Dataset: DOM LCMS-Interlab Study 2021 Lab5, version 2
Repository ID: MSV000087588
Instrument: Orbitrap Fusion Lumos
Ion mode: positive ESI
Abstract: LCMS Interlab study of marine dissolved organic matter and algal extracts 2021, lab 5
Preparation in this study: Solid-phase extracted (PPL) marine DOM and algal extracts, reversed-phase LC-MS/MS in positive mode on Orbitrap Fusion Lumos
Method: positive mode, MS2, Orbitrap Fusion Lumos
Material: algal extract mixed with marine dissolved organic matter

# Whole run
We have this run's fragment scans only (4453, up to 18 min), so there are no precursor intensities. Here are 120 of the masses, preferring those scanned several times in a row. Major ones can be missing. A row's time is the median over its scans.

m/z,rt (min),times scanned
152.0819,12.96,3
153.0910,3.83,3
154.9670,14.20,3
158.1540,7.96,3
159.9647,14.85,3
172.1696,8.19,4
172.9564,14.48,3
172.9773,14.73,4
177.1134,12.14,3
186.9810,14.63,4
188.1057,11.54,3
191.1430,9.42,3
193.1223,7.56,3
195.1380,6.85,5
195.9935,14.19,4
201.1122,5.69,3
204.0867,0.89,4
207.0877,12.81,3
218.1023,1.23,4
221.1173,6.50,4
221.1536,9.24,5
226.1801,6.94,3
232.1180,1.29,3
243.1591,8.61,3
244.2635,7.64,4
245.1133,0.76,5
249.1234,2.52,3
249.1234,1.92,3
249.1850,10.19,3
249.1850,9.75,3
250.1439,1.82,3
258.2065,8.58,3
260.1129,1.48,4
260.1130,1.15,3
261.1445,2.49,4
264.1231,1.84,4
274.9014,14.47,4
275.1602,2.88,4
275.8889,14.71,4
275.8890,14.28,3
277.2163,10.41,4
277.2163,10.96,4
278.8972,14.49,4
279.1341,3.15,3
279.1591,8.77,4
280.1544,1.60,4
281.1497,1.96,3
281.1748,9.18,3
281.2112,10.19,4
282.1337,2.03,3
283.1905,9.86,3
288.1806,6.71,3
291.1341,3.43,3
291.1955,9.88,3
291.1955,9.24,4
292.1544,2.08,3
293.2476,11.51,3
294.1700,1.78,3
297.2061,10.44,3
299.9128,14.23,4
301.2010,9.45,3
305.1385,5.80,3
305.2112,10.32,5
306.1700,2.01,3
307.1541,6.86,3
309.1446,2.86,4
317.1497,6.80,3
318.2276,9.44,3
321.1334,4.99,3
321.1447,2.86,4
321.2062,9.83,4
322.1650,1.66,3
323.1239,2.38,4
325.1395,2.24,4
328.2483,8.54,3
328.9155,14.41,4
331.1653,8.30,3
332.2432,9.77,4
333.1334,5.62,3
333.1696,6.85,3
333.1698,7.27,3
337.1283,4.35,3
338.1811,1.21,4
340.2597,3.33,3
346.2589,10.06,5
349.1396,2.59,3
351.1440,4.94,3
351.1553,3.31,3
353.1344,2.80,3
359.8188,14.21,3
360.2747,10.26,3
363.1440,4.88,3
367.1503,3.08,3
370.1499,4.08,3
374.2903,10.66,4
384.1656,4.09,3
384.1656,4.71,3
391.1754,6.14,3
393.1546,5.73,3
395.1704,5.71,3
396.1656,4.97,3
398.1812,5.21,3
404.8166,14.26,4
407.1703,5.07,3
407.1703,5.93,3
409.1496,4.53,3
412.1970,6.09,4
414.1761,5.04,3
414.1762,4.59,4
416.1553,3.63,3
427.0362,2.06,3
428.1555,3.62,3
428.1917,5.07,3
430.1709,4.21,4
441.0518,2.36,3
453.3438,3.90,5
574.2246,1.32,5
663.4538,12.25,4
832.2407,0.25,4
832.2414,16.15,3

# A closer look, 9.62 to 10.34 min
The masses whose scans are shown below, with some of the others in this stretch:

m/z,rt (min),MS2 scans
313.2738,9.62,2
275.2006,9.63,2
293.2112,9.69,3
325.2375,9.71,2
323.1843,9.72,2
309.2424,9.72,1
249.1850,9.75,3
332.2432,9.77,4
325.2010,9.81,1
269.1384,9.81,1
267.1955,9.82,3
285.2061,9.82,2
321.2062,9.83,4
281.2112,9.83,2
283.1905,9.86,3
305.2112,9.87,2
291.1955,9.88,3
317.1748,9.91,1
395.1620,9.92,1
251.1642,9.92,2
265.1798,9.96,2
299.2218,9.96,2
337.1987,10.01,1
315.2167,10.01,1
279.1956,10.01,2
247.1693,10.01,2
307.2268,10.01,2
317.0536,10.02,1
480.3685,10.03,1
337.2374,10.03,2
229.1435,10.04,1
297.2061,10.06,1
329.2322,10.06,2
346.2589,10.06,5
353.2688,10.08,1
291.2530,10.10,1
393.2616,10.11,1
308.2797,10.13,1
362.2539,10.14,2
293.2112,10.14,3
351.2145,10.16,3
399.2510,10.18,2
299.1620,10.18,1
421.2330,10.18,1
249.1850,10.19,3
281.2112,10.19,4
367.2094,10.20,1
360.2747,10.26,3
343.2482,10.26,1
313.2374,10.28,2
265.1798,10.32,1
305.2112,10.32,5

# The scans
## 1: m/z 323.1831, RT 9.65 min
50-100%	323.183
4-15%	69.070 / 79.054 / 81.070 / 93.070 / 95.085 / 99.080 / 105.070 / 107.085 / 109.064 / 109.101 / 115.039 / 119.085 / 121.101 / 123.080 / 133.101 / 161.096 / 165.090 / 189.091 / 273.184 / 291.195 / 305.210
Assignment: C16H28NaO5+; most likely C16H28O5 as [M+Na]+. No structure assigned. Estimated probability 0.90.
Peak assignments: 69.070 = C5H9+; 79.054 = C6H7+; 81.070 = C6H9+; 93.070 = C7H9+; 95.085 = C7H11+; 99.080 = C6H11O+; 105.070 = C8H9+; 107.085 = C8H11+; 109.064 = C7H9O+; 109.101 = C8H13+; 115.039 = C5H7O3+; 119.085 = C9H11+; 121.101 = C9H13+; 123.080 = C8H11O+; 133.101 = C10H13+; 161.096 = C11H13O+; 165.090 = C10H13O2+; 323.183 = C16H28NaO5+ (precursor)

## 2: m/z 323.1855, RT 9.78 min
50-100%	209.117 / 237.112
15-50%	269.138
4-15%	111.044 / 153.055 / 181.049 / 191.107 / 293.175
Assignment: Ion formula probably C18H27O5+. Estimated probability 0.63.
Peak assignments: 111.044 = C6H7O2+; 153.055 = C8H9O3+ loss of C10H18O2; 181.049 = C9H9O4+ loss of C9H18O; 191.107 = C12H15O2+ loss of C6H12O3; 209.117 = C12H17O3+ loss of C6H10O2; 237.112 = C13H17O4+ loss of C5H10O; 269.138 = C14H21O5+ loss of C4H6; 293.175 = C17H25O4+ loss of CH2O

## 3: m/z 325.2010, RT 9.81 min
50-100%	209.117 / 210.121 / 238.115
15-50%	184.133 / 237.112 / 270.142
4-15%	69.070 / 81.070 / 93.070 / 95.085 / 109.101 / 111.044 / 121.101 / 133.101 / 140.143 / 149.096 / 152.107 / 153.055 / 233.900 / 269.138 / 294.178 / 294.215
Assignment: Ion formula probably C18H29O5+. This scan alone may not settle the call. Some main peaks are unassigned, so the spectrum may be mixed.

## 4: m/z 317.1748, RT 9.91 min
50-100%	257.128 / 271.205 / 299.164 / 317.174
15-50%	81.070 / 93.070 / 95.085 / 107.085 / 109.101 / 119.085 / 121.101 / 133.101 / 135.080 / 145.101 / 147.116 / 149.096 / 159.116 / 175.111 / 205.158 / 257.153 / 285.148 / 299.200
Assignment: The ion is C19H25O4+. Estimated probability 0.99.
Peak assignments: 81.070 = C6H9+; 93.070 = C7H9+; 95.085 = C7H11+; 107.085 = C8H11+; 109.101 = C8H13+; 119.085 = C9H11+ loss of C10H14O4; 121.101 = C9H13+ loss of C10H12O4; 133.101 = C10H13+ loss of C9H12O4; 135.080 = C9H11O+ loss of C10H14O3; 145.101 = C11H13+ loss of C8H12O4; 147.116 = C11H15+ loss of C8H10O4; 149.096 = C10H13O+ loss of C9H12O3; 159.116 = C12H15+ loss of C7H10O4; 175.111 = C12H15O+ loss of C7H10O3; 205.158 = C14H21O+ loss of C5H4O3; 257.153 = C17H21O2+ loss of C2H4O2; 285.148 = C18H21O3+ loss of CH4O; 299.164 = C19H23O3+ loss of H2O; 317.174 = C19H25O4+ (precursor)

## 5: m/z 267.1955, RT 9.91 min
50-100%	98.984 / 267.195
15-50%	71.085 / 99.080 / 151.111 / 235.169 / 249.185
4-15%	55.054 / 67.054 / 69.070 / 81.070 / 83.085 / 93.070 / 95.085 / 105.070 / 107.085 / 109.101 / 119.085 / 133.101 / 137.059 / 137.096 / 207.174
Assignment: The ion is C16H27O3+. Estimated probability 0.99.
Peak assignments: 55.054 = C4H7+; 67.054 = C5H7+; 69.070 = C5H9+ loss of C11H18O3; 71.085 = C5H11+ loss of C11H16O3; 81.070 = C6H9+ loss of C10H18O3; 83.085 = C6H11+ loss of C10H16O3; 93.070 = C7H9+ loss of C9H18O3; 95.085 = C7H11+ loss of C9H16O3; 99.080 = C6H11O+ loss of C10H16O2; 105.070 = C8H9+ loss of C8H18O3; 107.085 = C8H11+ loss of C8H16O3; 109.101 = C8H13+ loss of C8H14O3; 119.085 = C9H11+ loss of C7H16O3; 133.101 = C10H13+ loss of C6H14O3; 137.059 = C8H9O2+ loss of C8H18O; 137.096 = C9H13O+ loss of C7H14O2; 151.111 = C10H15O+ loss of C6H12O2; 207.174 = C14H23O+ loss of C2H4O2; 235.169 = C15H23O2+ loss of CH4O; 249.185 = C16H25O2+ loss of H2O; 267.195 = C16H27O3+ (precursor)

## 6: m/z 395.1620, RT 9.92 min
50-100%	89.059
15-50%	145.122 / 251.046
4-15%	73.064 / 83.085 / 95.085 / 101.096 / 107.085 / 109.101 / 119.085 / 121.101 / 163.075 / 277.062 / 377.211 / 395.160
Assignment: C20H28O6P+; most likely C20H27O6P as [M+H]+. No structure assigned. This scan alone may not settle the call. Estimated probability 0.88.
Candidates for C20H27O6P [M+H]+, with the chance of each: 0.16 CCCCOCCOCCOP(=O)(Oc1ccccc1)Oc1ccccc1 (in silico); 0.84 something else
Peak assignments: 73.064 = C4H9O+; 83.085 = C6H11+; 89.059 = C4H9O2+; 95.085 = C7H11+; 101.096 = C6H13O+; 107.085 = C8H11+; 109.101 = C8H13+; 119.085 = C9H11+; 121.101 = C9H13+; 145.122 = C8H17O2+; 163.075 = C10H11O2+; 251.046 = C12H12O4P+ loss of C8H16O2; 277.062 = C14H14O4P+ loss of C6H14O2; 395.160 = C20H28O6P+ (precursor)

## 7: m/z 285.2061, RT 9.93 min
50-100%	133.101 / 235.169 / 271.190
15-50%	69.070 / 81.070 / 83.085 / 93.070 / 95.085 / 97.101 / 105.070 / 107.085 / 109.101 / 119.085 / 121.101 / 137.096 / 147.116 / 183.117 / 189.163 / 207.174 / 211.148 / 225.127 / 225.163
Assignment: C16H29O4+; most likely C16H28O4 as [M+H]+. No structure assigned. Estimated probability 0.72.
Peak assignments: 69.070 = C5H9+; 81.070 = C6H9+; 83.085 = C6H11+; 93.070 = C7H9+ loss of C9H20O4; 95.085 = C7H11+ loss of C9H18O4; 97.101 = C7H13+ loss of C9H16O4; 105.070 = C8H9+; 107.085 = C8H11+ loss of C8H18O4; 109.101 = C8H13+ loss of C8H16O4; 119.085 = C9H11+; 121.101 = C9H13+ loss of C7H16O4; 133.101 = C10H13+; 137.096 = C9H13O+ loss of C7H16O3; 147.116 = C11H15+; 183.117 = C14H15+; 189.163 = C14H21+; 207.174 = C14H23O+ loss of C2H6O3; 235.169 = C15H23O2+; 271.190 = C15H27O4+ loss of CH2

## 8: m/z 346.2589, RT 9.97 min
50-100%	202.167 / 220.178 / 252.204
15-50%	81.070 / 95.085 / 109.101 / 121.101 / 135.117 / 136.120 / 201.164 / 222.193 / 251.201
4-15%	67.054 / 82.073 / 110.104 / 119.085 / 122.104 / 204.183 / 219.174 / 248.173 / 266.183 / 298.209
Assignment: C18H36NO5+; most likely C18H32O5 as [M+NH4]+. No structure assigned. Some main peaks are unassigned, so the spectrum may be mixed.

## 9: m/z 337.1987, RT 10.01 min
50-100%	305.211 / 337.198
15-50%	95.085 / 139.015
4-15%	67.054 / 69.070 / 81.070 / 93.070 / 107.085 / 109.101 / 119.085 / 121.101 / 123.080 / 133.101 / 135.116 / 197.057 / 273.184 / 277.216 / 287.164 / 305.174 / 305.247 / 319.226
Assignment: C17H30NaO5+; most likely C17H30O5 as [M+Na]+. No structure assigned. This ion alone may not settle the call. Estimated probability 0.81.
Peak assignments: 67.054 = C5H7+; 69.070 = C5H9+; 81.070 = C6H9+; 93.070 = C7H9+; 95.085 = C7H11+; 107.085 = C8H11+; 109.101 = C8H13+; 119.085 = C9H11+; 121.101 = C9H13+; 123.080 = C8H11O+; 133.101 = C10H13+; 135.116 = C10H15+; 337.198 = C17H30NaO5+ (precursor)

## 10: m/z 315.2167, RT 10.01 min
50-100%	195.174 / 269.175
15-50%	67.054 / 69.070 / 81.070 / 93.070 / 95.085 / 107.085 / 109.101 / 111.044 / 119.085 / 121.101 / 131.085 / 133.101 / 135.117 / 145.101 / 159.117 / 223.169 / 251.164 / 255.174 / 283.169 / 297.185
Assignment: Comes out with scan 9, and together they fit one molecule, C17H30O5, as [M+Na]+ there and [M+H]+ here. So this ion is probably C17H31O5+.
Peak assignments: 67.054 = C5H7+; 69.070 = C5H9+; 81.070 = C6H9+; 93.070 = C7H9+; 95.085 = C7H11+; 107.085 = C8H11+; 109.101 = C8H13+; 111.044 = C6H7O2+; 119.085 = C9H11+; 121.101 = C9H13+ loss of C8H18O5; 131.085 = C10H11+; 133.101 = C10H13+; 135.117 = C10H15+ loss of C7H16O5; 145.101 = C11H13+; 159.117 = C12H15+; 195.174 = C13H23O+ loss of C4H8O4; 223.169 = C14H23O2+ loss of C3H8O3; 251.164 = C15H23O3+; 269.175 = C15H25O4+ loss of C2H6O

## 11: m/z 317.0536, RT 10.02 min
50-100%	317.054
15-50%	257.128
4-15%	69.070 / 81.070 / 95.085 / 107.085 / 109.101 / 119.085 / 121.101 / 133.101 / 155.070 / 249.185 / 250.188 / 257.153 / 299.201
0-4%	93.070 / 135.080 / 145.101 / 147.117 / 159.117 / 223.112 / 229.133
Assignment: Small ions: 155.070 C8H11O3+, 135.080 C9H11O+, 109.101 C8H13+, 107.085 C8H11+, 95.085 C7H11+, 93.070 C7H9+, 81.070 C6H9+, 69.070 C5H9+. No formula scored well. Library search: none.

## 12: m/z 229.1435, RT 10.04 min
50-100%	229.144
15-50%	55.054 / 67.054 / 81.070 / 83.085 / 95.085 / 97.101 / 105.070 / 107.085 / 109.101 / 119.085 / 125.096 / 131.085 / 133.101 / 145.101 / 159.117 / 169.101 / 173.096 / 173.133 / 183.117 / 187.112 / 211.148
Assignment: C12H21O4+; most likely C12H20O4 as [M+H]+. No structure assigned. Estimated probability 0.75.
Peak assignments: 55.054 = C4H7+ loss of C8H14O4; 67.054 = C5H7+ loss of C7H14O4; 81.070 = C6H9+ loss of C6H12O4; 83.085 = C6H11+ loss of C6H10O4; 95.085 = C7H11+ loss of C5H10O4; 97.101 = C7H13+ loss of C5H8O4; 105.070 = C8H9+; 107.085 = C8H11+ loss of C4H10O4; 109.101 = C8H13+ loss of C4H8O4; 119.085 = C9H11+; 125.096 = C8H13O+ loss of C4H8O3; 131.085 = C10H11+; 133.101 = C10H13+; 145.101 = C11H13+; 229.144 = C12H21O4+ (precursor)

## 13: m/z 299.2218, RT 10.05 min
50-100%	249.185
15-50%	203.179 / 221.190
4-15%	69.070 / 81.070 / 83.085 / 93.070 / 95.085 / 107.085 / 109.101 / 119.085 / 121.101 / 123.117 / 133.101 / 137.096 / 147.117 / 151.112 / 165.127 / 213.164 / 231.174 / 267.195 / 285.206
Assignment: Tentatively the lipid FA 16:2;O2 methyl ester (C17H30O4, [M+H]+). Estimated probability 0.55.
Peak assignments: 69.070 = C5H9+; 81.070 = C6H9+; 83.085 = C6H11+; 93.070 = C7H9+; 95.085 = C7H11+; 107.085 = C8H11+ loss of C9H20O4; 109.101 = C8H13+ loss of C9H18O4; 119.085 = C9H11+; 121.101 = C9H13+ loss of C8H18O4; 123.117 = C9H15+ loss of C8H16O4; 133.101 = C10H13+; 137.096 = C9H13O+ loss of C8H18O3; 147.117 = C11H15+; 151.112 = C10H15O+ loss of C7H16O3; 165.127 = C11H17O+ loss of C6H14O3; 203.179 = C15H23+; 213.164 = C16H21+; 221.190 = C15H25O+ loss of C2H6O3; 231.174 = C16H23O+; 249.185 = C16H25O2+; 267.195 = C16H27O3+ loss of CH4O; 285.206 = C16H29O4+ loss of CH2

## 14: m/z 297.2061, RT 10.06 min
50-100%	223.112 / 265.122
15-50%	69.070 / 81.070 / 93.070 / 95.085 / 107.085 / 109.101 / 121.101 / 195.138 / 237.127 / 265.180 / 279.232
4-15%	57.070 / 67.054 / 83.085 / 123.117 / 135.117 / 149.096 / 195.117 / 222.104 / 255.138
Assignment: The ion is C17H29O4+. This scan alone may not settle the call. Estimated probability 0.96.
Peak assignments: 57.070 = C4H9+; 67.054 = C5H7+; 69.070 = C5H9+; 81.070 = C6H9+; 83.085 = C6H11+; 93.070 = C7H9+; 95.085 = C7H11+; 107.085 = C8H11+ loss of C9H18O4; 109.101 = C8H13+ loss of C9H16O4; 121.101 = C9H13+ loss of C8H16O4; 123.117 = C9H15+ loss of C8H14O4; 135.117 = C10H15+ loss of C7H14O4; 149.096 = C10H13O+ loss of C7H16O3; 195.117 = C15H15+; 195.138 = C12H19O2+ loss of C5H10O2; 265.180 = C16H25O3+ loss of CH4O

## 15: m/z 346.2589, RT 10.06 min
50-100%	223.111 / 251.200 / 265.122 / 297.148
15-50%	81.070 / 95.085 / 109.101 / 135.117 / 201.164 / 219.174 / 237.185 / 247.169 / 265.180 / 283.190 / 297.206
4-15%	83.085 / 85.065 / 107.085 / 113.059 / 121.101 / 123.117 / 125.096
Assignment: C18H36NO5+; most likely C18H32O5 as [M+NH4]+. No structure assigned. Estimated probability 0.97.
Peak assignments: 81.070 = C6H9+; 83.085 = C6H11+; 85.065 = C5H9O+; 95.085 = C7H11+; 107.085 = C8H11+; 109.101 = C8H13+; 113.059 = C6H9O2+; 121.101 = C9H13+; 123.117 = C9H15+; 125.096 = C8H13O+; 135.117 = C10H15+; 201.164 = C15H21+; 219.174 = C15H23O+; 237.185 = C15H25O2+; 247.169 = C16H23O2+; 251.200 = C16H27O2+; 265.180 = C16H25O3+; 283.190 = C16H27O4+; 297.206 = C17H29O4+

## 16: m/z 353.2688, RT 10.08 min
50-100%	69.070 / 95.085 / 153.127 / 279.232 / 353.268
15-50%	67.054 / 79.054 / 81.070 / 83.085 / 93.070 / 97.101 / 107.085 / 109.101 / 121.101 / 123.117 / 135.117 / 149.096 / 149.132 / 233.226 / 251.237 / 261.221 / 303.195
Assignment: Tentatively the lipid MG 18:2;O (C21H38O5, [M+H-H2O]+). Estimated probability 0.51.
Peak assignments: 67.054 = C5H7+; 69.070 = C5H9+; 79.054 = C6H7+; 81.070 = C6H9+; 83.085 = C6H11+; 93.070 = C7H9+; 95.085 = C7H11+; 97.101 = C7H13+; 107.085 = C8H11+; 109.101 = C8H13+; 121.101 = C9H13+; 123.117 = C9H15+; 135.117 = C10H15+; 149.096 = C10H13O+; 149.132 = C11H17+; 153.127 = C10H17O+; 233.226 = C17H29+ loss of C4H8O4; 251.237 = C17H31O+ loss of C4H6O3; 261.221 = C18H29O+ loss of C3H8O3; 279.232 = C18H31O2+ loss of C3H6O2; 353.268 = C21H37O4+ (precursor)

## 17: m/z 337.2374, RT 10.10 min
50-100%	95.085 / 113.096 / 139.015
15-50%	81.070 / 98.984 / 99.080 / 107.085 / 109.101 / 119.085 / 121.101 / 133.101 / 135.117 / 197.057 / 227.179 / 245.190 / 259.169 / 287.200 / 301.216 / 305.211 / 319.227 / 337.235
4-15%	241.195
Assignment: The ion is C20H33O4+. Estimated probability 1.00.
Peak assignments: 81.070 = C6H9+; 95.085 = C7H11+; 99.080 = C6H11O+; 107.085 = C8H11+; 109.101 = C8H13+; 113.096 = C7H13O+; 119.085 = C9H11+; 121.101 = C9H13+; 133.101 = C10H13+; 135.117 = C10H15+; 227.179 = C17H23+; 241.195 = C18H25+; 245.190 = C17H25O+ loss of C3H8O3; 259.169 = C17H23O2+; 287.200 = C19H27O2+; 301.216 = C20H29O2+ loss of 2 H2O; 305.211 = C19H29O3+ loss of CH4O; 319.227 = C20H31O3+ loss of H2O; 337.235 = C20H33O4+ (precursor)

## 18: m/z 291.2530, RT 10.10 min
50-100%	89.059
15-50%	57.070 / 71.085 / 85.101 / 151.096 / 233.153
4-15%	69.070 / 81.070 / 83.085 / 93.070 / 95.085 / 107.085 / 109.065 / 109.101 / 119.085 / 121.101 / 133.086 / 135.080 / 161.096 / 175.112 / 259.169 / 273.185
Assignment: Tentatively 2-[2-(2-decoxyethoxy)ethoxy]ethanol, CCCCCCCCCCOCCOCCOCCO or a related isomer (C16H34O4, [M+H]+). Estimated probability 0.65. Class: Organooxygen compounds.
Peak assignments: 57.070 = C4H9+; 69.070 = C5H9+; 71.085 = C5H11+; 81.070 = C6H9+; 83.085 = C6H11+; 85.101 = C6H13+; 93.070 = C7H9+; 95.085 = C7H11+; 107.085 = C8H11+; 109.065 = C7H9O+; 109.101 = C8H13+; 119.085 = C9H11+; 121.101 = C9H13+; 151.096 = C6H15O4+ loss of C10H20

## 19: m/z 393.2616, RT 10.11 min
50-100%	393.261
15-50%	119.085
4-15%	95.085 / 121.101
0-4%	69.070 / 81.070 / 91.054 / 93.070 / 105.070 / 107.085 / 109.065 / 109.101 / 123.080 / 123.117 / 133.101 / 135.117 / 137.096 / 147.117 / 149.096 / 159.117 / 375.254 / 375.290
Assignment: Ion formula probably C23H37O5+. Estimated probability 0.73.
Peak assignments: 69.070 = C5H9+; 81.070 = C6H9+; 91.054 = C7H7+; 93.070 = C7H9+; 95.085 = C7H11+; 105.070 = C8H9+; 107.085 = C8H11+; 109.065 = C7H9O+; 109.101 = C8H13+; 119.085 = C9H11+; 121.101 = C9H13+; 123.080 = C8H11O+; 123.117 = C9H15+; 133.101 = C10H13+; 135.117 = C10H15+; 137.096 = C9H13O+; 147.117 = C11H15+; 149.096 = C10H13O+; 159.117 = C12H15+; 393.261 = C23H37O5+ (precursor)

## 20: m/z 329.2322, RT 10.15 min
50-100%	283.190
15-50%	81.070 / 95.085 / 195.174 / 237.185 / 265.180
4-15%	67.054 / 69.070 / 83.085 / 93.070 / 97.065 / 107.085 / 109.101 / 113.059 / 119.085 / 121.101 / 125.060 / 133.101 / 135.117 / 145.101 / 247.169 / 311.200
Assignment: Comes out with scan 8, and the two masses fit one molecule, C18H32O5, as [M+NH4]+ there and [M+H]+ here. That would make the ion C18H33O5+.
Peak assignments: 67.054 = C5H7+; 69.070 = C5H9+; 81.070 = C6H9+; 83.085 = C6H11+; 93.070 = C7H9+; 95.085 = C7H11+; 97.065 = C6H9O+; 107.085 = C8H11+; 109.101 = C8H13+; 113.059 = C6H9O2+; 119.085 = C9H11+; 121.101 = C9H13+; 125.060 = C7H9O2+; 133.101 = C10H13+; 135.117 = C10H15+ loss of C8H18O5; 145.101 = C11H13+; 195.174 = C13H23O+ loss of C5H10O4; 237.185 = C15H25O2+ loss of C3H8O3; 247.169 = C16H23O2+; 265.180 = C16H25O3+; 283.190 = C16H27O4+ loss of C2H6O

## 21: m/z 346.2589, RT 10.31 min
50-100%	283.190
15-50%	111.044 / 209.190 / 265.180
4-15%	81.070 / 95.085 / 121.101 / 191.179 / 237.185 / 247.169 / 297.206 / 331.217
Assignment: C18H36NO5+; most likely C18H32O5 as [M+NH4]+. No structure assigned. Estimated probability 0.99.
Peak assignments: 81.070 = C6H9+; 95.085 = C7H11+; 111.044 = C6H7O2+; 121.101 = C9H13+; 209.190 = C14H25O+ loss of C4H11NO4; 237.185 = C15H25O2+; 247.169 = C16H23O2+; 265.180 = C16H25O3+; 283.190 = C16H27O4+; 297.206 = C17H29O4+

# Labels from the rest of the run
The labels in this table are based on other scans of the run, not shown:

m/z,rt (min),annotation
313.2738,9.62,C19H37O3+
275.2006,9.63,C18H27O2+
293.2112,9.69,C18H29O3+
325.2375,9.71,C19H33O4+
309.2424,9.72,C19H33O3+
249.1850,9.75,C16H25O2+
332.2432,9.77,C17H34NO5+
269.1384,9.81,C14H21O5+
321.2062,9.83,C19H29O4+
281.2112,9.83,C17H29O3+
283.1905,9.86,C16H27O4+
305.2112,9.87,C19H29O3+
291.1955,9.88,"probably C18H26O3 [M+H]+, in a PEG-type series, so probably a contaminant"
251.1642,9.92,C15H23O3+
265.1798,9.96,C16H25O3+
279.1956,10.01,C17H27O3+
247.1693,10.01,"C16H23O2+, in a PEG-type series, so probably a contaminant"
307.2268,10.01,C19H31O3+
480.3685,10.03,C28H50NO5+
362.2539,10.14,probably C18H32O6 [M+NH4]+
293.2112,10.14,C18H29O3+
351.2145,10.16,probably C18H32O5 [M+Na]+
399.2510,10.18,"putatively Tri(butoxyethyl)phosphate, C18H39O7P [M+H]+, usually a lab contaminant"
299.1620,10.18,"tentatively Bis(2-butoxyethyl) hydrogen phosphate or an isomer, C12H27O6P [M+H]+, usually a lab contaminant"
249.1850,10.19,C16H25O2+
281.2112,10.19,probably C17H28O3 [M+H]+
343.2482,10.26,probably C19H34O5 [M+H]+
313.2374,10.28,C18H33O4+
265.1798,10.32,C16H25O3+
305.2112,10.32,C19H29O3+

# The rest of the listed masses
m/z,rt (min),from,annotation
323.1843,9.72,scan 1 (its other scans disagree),probably C16H28O5 [M+Na]+
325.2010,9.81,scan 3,tentatively C18H29O5+ (the spectrum may be mixed)
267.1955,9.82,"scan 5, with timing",probably [M+H-H2O]+ of the molecule that gives 285.2061 (C16H28O4)
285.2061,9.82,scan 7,probably C16H28O4 [M+H]+
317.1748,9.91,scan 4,C19H25O4+
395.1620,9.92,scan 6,probably C20H27O6P [M+H]+
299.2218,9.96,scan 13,"tentatively FA 16:2;O2 methyl ester, C17H30O4 [M+H]+"
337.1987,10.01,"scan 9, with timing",probably [M+Na]+ of the molecule that gives 315.2167 (C17H30O5)
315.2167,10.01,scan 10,probably C17H30O5 [M+H]+
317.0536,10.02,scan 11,not assigned
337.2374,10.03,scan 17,C20H33O4+
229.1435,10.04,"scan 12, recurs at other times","probably C12H20O4 [M+H]+ (perhaps background, or a peak's tail)"
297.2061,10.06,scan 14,probably C17H29O4+
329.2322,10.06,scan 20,probably C18H32O5 [M+H]+
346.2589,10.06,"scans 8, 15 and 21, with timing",probably [M+NH4]+ of the molecule that gives 329.2322 (C18H32O5)
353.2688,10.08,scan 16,"tentatively MG 18:2;O, C21H38O5 [M+H-H2O]+"
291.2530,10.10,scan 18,"tentatively 2-[2-(2-decoxyethoxy)ethoxy]ethanol or an isomer, C16H34O4 [M+H]+, usually a lab contaminant"
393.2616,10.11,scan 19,tentatively C23H37O5+
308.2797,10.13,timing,"probably [M+NH4]+ of the molecule that gives 291.2530 (tentatively 2-[2-(2-decoxyethoxy)ethoxy]ethanol or an isomer), usually a lab contaminant"
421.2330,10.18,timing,"probably [M+Na]+ of the molecule that gives 399.2510 (putatively Tri(butoxyethyl)phosphate), usually a lab contaminant"
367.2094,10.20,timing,probably [M+Na]+ of the molecule that gives 362.2539 (C18H32O6)
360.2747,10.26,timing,probably [M+NH4]+ of the molecule that gives 343.2482 (C19H34O5)

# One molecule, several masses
- At 9.82 min, 2 masses probably come from one molecule, C16H28O4: 285.2061 [M+H]+ and 267.1955 [M+H-H2O]+.
- At 10.01 min, 2 masses probably come from one molecule, C17H30O5: 315.2167 [M+H]+ and 337.1987 [M+Na]+.
- At 10.06 min, 2 masses probably come from one molecule, C18H32O5: 329.2322 [M+H]+ and 346.2589 [M+NH4]+.
- At 10.10 min, 2 masses probably come from one molecule, tentatively 2-[2-(2-decoxyethoxy)ethoxy]ethanol or an isomer (C16H34O4), usually a lab contaminant: 291.2530 [M+H]+ and 308.2797 [M+NH4]+.
- At 10.14 min, 2 masses probably come from one molecule, C18H32O6: 362.2539 [M+NH4]+ and 367.2094 [M+Na]+.
- At 10.18 min, 2 masses probably come from one molecule, putatively Tri(butoxyethyl)phosphate (C18H39O7P), usually a lab contaminant: 399.2510 [M+H]+ and 421.2330 [M+Na]+.
- At 10.26 min, 2 masses probably come from one molecule, C19H34O5: 343.2482 [M+H]+ and 360.2747 [M+NH4]+.